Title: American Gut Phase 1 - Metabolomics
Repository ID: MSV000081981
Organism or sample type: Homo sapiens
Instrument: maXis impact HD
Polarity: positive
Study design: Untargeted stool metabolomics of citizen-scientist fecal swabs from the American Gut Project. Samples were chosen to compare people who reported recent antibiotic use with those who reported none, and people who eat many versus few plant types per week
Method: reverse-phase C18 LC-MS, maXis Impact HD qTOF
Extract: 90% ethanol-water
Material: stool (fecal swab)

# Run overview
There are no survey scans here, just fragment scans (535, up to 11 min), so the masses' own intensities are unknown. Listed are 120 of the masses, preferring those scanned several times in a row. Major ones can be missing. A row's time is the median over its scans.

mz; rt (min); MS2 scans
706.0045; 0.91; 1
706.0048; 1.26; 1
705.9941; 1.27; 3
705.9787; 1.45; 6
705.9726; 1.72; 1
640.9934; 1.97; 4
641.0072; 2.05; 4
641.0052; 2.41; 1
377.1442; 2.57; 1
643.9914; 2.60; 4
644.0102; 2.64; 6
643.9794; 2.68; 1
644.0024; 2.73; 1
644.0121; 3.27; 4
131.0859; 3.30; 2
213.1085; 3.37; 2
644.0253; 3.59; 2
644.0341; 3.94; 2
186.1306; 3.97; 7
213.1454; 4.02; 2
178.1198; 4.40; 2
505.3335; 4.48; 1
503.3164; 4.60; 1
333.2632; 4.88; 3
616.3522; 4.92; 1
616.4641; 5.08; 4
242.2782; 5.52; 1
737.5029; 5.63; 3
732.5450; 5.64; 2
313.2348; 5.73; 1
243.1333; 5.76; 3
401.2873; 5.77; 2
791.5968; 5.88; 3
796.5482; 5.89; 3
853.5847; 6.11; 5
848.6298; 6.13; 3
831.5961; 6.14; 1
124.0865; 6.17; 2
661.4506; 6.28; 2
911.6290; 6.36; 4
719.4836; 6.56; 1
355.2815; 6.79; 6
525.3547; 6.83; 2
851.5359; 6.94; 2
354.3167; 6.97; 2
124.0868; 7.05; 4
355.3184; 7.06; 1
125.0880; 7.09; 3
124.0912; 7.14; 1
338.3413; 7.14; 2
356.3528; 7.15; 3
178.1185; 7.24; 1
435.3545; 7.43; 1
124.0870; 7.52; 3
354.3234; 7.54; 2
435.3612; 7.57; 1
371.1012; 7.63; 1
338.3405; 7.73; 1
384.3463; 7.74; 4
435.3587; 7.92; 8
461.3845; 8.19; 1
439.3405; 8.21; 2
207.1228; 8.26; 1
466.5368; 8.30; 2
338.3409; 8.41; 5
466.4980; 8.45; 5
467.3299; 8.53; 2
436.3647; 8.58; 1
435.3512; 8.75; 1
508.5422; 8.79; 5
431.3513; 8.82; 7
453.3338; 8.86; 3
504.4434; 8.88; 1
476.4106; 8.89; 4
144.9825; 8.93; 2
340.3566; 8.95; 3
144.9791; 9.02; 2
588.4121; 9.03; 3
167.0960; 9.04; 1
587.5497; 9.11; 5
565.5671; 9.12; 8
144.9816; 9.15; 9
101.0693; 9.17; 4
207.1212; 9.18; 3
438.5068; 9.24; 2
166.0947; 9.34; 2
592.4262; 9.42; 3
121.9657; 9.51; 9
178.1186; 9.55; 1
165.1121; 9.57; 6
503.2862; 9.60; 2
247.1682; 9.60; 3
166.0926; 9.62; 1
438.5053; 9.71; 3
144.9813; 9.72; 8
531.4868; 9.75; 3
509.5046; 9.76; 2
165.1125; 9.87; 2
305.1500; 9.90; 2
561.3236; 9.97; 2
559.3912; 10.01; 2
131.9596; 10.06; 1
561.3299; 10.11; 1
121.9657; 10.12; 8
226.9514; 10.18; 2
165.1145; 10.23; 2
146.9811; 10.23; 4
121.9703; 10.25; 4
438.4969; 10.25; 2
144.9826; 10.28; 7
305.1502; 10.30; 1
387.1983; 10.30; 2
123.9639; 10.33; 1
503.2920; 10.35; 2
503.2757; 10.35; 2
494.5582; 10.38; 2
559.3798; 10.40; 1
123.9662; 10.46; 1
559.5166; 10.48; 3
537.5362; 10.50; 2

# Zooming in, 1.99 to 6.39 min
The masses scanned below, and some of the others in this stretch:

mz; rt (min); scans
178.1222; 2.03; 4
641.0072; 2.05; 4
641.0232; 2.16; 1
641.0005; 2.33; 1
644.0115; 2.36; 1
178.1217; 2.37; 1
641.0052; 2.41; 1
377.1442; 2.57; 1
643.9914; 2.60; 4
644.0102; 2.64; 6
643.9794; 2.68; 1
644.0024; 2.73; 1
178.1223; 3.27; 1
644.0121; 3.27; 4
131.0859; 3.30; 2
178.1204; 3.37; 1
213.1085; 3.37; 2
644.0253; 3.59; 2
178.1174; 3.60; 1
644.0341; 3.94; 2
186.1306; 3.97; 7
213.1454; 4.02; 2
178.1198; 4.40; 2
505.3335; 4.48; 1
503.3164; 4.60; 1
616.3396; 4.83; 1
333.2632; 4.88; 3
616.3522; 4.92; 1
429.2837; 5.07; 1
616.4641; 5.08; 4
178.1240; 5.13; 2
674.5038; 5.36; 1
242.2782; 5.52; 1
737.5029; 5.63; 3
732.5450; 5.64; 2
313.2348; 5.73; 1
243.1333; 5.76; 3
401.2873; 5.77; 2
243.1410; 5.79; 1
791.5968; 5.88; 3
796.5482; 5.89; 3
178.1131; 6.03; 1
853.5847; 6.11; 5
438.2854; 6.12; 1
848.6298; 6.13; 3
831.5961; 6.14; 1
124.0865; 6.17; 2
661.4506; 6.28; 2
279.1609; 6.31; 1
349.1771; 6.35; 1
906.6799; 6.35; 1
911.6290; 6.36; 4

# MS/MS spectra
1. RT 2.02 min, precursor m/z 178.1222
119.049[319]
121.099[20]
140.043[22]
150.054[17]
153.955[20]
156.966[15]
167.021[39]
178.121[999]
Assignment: Ion formula probably C11H16NO+. Confidence 0.88.
Peak formulas, by exact mass: 119.049 = C8H7O+; 178.121 = C11H16NO+ (precursor)

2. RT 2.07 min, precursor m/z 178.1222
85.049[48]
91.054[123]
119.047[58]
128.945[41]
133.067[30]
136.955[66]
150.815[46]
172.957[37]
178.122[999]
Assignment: Ion formula C11H16NO+; adduct and structure open.

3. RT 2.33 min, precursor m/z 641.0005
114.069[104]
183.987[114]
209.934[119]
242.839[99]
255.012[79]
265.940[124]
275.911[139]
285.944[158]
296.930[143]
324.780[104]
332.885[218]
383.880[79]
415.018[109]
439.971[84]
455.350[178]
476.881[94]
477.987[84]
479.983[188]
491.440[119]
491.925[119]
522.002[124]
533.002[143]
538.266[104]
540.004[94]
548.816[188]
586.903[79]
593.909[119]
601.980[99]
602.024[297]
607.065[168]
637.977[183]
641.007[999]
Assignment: Reads as inorganic or metal-containing ion. Confidence 0.65.

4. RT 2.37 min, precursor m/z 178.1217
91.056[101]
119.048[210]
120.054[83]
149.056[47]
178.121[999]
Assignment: Ion formula probably C11H16NO+.

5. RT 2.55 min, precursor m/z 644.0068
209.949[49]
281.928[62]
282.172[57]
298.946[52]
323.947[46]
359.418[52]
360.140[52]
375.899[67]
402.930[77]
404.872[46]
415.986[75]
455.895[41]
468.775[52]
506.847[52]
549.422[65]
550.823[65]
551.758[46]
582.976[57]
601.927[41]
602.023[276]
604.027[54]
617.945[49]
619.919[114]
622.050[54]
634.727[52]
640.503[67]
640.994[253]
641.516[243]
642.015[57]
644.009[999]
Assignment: Reads as inorganic or metal-containing ion. Confidence 0.65.

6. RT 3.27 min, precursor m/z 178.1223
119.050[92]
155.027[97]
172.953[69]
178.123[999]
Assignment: Ion formula probably C11H16NO+.

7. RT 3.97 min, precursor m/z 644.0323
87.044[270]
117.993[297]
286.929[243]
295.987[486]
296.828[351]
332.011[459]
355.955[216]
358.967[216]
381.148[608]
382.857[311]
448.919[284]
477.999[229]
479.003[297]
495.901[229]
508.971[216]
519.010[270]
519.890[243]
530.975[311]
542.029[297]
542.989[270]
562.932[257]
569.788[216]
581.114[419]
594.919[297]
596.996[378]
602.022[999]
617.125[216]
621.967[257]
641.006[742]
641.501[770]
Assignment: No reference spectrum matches. Formula: undetermined. Precursor loses C2H2O to 602.022. By mass alone: 87.044 C4H7O2+.

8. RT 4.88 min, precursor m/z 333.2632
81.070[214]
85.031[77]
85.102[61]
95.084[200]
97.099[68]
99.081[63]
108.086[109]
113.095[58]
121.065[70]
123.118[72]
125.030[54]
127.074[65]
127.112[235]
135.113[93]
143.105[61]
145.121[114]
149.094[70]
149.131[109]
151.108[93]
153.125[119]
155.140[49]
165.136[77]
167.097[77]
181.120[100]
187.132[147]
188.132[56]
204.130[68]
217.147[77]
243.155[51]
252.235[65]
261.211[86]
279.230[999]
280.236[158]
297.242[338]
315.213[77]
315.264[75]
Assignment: Ion C18H37O5+, likely [M+H]+ of C18H36O5; structure open. Confidence 0.84. Likely class: Fatty Acyls.
Peak formulas, by exact mass: 81.070 = C6H9+; 85.102 = C6H13+; 95.084 = C7H11+; 99.081 = C6H11O+; 113.095 = C7H13O+; 121.065 = C8H9O+; 127.112 = C8H15O+; 143.105 = C8H15O2+; 187.132 = C10H19O3+; 279.230 = C18H31O2+; 297.242 = C18H33O3+

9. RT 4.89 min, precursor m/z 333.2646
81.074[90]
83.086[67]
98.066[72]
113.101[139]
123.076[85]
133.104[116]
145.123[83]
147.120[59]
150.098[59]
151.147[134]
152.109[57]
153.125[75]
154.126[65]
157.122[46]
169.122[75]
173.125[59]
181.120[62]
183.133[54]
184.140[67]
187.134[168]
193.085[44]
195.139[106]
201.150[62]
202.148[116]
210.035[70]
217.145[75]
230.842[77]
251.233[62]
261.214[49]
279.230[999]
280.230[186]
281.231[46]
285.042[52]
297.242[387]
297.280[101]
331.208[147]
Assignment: Ion formula C18H37O5+; adduct and structure open. A better scan would help confirm this. Confidence 0.95.
Peak formulas, by exact mass: 83.086 = C6H11+; 145.123 = C8H17O2+; 157.122 = C9H17O2+; 169.122 = C10H17O2+; 279.230 = C18H31O2+; 297.242 = C18H33O3+
Ranked candidates for C18H36O5 [M+H]+: Isophloionolic acid, O=C(O)CCCCCCCC(O)C(O)CCCCCCCCO: 0.06; 9,10,13-trihydroxystearic acid, CCCCCC(O)CCC(O)C(O)CCCCCCCC(=O)O: 0.05; 9,10,12-trihydroxyoctadecanoic acid, CCCCCCC(O)CC(O)C(O)CCCCCCCC(=O)O: 0.03; not listed: 0.86

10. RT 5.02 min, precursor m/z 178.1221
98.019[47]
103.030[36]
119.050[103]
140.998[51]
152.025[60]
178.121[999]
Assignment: Ion formula C11H16NO+; adduct and structure open. A better scan would help confirm this.

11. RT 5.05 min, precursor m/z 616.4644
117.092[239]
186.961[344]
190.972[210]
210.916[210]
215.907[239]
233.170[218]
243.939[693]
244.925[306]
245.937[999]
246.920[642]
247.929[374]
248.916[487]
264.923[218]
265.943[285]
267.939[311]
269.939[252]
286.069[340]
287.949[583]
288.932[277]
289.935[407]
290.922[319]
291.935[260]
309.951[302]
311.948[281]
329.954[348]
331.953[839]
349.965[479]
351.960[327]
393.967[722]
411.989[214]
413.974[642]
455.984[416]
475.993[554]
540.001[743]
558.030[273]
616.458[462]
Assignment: Ion formula probably C30H66NO11+. A better scan would help confirm this. Much of the strong signal is not assigned to this ion.

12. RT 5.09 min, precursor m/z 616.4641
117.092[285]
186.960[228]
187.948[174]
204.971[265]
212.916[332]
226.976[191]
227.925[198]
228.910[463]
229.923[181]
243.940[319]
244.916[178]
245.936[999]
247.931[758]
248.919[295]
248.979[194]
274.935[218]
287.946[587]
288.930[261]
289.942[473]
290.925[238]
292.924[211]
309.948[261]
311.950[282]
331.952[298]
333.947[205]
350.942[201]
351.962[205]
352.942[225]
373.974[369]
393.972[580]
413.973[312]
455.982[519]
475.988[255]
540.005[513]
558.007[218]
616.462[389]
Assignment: Ion formula probably C30H66NO11+. A better scan would help confirm this. Much of the strong signal is not assigned to this ion.

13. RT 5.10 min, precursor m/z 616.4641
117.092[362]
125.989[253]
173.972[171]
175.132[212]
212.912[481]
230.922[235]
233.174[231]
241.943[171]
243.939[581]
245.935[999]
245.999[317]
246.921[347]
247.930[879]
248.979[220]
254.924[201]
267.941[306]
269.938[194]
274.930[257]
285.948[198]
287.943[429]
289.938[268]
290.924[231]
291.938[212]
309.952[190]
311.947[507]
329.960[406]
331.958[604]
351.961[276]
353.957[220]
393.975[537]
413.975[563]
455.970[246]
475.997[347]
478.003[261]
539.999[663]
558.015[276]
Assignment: Ion formula probably C30H66NO11+. A better scan would help confirm this. Much of the strong signal is not assigned to this ion.

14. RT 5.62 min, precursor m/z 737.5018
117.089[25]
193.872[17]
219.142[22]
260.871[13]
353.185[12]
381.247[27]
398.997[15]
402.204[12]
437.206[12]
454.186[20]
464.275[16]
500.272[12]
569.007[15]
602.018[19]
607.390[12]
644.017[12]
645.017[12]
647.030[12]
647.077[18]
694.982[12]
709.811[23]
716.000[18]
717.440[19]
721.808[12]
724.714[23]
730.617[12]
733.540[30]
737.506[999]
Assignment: Ion formula C36H74NaO13+; adduct and structure open. This ion alone may not settle the call.

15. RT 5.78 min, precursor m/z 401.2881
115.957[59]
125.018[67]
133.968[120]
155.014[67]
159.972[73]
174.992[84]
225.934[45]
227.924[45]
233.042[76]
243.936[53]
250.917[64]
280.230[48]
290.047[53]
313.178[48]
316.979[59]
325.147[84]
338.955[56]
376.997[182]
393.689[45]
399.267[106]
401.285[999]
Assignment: Ion formula C20H42NaO6+; adduct and structure open. This ion alone may not settle the call.

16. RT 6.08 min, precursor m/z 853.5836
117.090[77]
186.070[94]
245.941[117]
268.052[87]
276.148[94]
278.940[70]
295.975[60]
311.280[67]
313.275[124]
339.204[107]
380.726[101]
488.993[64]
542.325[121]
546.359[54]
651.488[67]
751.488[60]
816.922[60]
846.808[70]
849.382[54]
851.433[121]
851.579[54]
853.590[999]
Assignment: Ion formula probably C42H86NaO15+. This ion alone may not settle the call.

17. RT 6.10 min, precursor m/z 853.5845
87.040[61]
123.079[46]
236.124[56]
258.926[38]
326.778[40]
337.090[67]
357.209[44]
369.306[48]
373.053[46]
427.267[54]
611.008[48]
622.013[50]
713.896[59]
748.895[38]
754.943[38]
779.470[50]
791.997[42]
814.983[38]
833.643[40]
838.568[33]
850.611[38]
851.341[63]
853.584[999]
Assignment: Ion formula probably C42H86NaO15+. This ion alone may not settle the call.

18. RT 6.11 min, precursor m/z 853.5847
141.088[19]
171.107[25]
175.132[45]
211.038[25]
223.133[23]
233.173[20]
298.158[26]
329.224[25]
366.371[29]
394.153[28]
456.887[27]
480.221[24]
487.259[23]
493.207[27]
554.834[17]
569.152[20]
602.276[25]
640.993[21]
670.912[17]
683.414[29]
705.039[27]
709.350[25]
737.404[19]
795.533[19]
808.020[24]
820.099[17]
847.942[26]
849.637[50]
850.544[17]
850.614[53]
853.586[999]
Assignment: Ion formula probably C42H86NaO15+. This ion alone may not settle the call.

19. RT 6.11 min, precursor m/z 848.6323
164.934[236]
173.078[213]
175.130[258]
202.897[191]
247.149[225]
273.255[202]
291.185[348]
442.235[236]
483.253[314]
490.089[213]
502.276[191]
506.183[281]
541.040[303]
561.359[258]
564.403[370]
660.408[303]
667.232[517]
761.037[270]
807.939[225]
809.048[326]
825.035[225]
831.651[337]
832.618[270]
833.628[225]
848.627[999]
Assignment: Ion formula probably C42H90NO15+. This ion alone may not settle the call. Much of the strong signal is not assigned to this ion.

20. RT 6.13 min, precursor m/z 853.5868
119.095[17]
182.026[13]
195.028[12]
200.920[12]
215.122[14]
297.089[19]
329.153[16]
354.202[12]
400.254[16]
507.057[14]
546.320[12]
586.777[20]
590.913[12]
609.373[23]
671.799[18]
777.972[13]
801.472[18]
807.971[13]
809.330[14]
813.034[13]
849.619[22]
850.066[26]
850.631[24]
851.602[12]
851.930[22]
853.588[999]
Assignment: Ion formula probably C42H86NaO15+. This ion alone may not settle the call.

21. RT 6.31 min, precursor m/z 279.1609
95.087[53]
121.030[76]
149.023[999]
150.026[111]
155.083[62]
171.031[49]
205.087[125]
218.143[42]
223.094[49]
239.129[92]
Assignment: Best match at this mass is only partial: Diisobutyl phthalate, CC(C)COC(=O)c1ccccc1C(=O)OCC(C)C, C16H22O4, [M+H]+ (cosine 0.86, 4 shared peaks). Formula: undetermined.

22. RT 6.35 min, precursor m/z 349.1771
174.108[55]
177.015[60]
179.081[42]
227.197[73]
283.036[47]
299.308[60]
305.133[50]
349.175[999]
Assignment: Ion formula probably C21H26NaO3+. This ion alone may not settle the call.

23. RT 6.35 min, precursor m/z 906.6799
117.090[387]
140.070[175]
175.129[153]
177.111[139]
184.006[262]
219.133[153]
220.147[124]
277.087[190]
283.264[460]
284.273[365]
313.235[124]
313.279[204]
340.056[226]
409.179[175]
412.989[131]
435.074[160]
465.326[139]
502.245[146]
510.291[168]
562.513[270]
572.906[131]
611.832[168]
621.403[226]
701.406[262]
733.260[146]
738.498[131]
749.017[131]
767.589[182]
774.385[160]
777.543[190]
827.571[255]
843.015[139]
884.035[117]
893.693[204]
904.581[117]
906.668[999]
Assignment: Ion formula probably C56H92NO8+. This ion alone may not settle the call.

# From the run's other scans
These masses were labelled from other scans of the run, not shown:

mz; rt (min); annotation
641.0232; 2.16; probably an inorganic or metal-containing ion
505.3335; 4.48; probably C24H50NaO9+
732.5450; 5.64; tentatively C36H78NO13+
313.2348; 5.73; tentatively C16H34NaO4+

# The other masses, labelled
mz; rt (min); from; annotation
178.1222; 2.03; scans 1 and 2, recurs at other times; tentatively C11H16NO+ (perhaps background, or a peak's tail)
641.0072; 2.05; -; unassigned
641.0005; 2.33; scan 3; probably an inorganic or metal-containing ion
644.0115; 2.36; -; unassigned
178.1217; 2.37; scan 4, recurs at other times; tentatively C11H16NO+ (perhaps background, or a peak's tail)
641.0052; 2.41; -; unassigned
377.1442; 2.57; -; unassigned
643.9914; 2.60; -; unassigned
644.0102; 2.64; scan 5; probably an inorganic or metal-containing ion
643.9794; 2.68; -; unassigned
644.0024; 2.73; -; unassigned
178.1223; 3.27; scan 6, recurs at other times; tentatively C11H16NO+ (perhaps background, or a peak's tail)
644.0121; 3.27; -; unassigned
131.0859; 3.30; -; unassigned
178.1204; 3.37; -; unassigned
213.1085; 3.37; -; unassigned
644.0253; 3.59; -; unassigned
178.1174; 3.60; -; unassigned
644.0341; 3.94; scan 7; unassigned
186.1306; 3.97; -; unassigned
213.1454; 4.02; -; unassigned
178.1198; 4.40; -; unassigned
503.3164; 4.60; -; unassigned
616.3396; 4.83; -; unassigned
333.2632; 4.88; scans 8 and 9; probably C18H36O5 [M+H]+
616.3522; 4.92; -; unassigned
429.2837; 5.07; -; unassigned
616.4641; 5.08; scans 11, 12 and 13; tentatively C30H66NO11+ (the spectrum may be mixed)
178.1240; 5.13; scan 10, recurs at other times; probably C11H16NO+ (perhaps background, or a peak's tail)
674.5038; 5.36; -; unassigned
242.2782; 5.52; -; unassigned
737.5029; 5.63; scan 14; probably C36H74NaO13+
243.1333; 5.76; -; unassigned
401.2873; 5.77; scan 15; probably C20H42NaO6+
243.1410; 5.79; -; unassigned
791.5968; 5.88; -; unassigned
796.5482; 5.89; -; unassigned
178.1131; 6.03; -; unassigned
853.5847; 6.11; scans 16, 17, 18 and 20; tentatively C42H86NaO15+
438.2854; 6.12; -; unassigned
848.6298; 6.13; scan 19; tentatively C42H90NO15+ (the spectrum may be mixed)
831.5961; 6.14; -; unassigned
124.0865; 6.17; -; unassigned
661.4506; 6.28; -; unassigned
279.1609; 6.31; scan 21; unassigned
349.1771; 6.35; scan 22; tentatively C21H26NaO3+
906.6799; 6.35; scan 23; tentatively C56H92NO8+
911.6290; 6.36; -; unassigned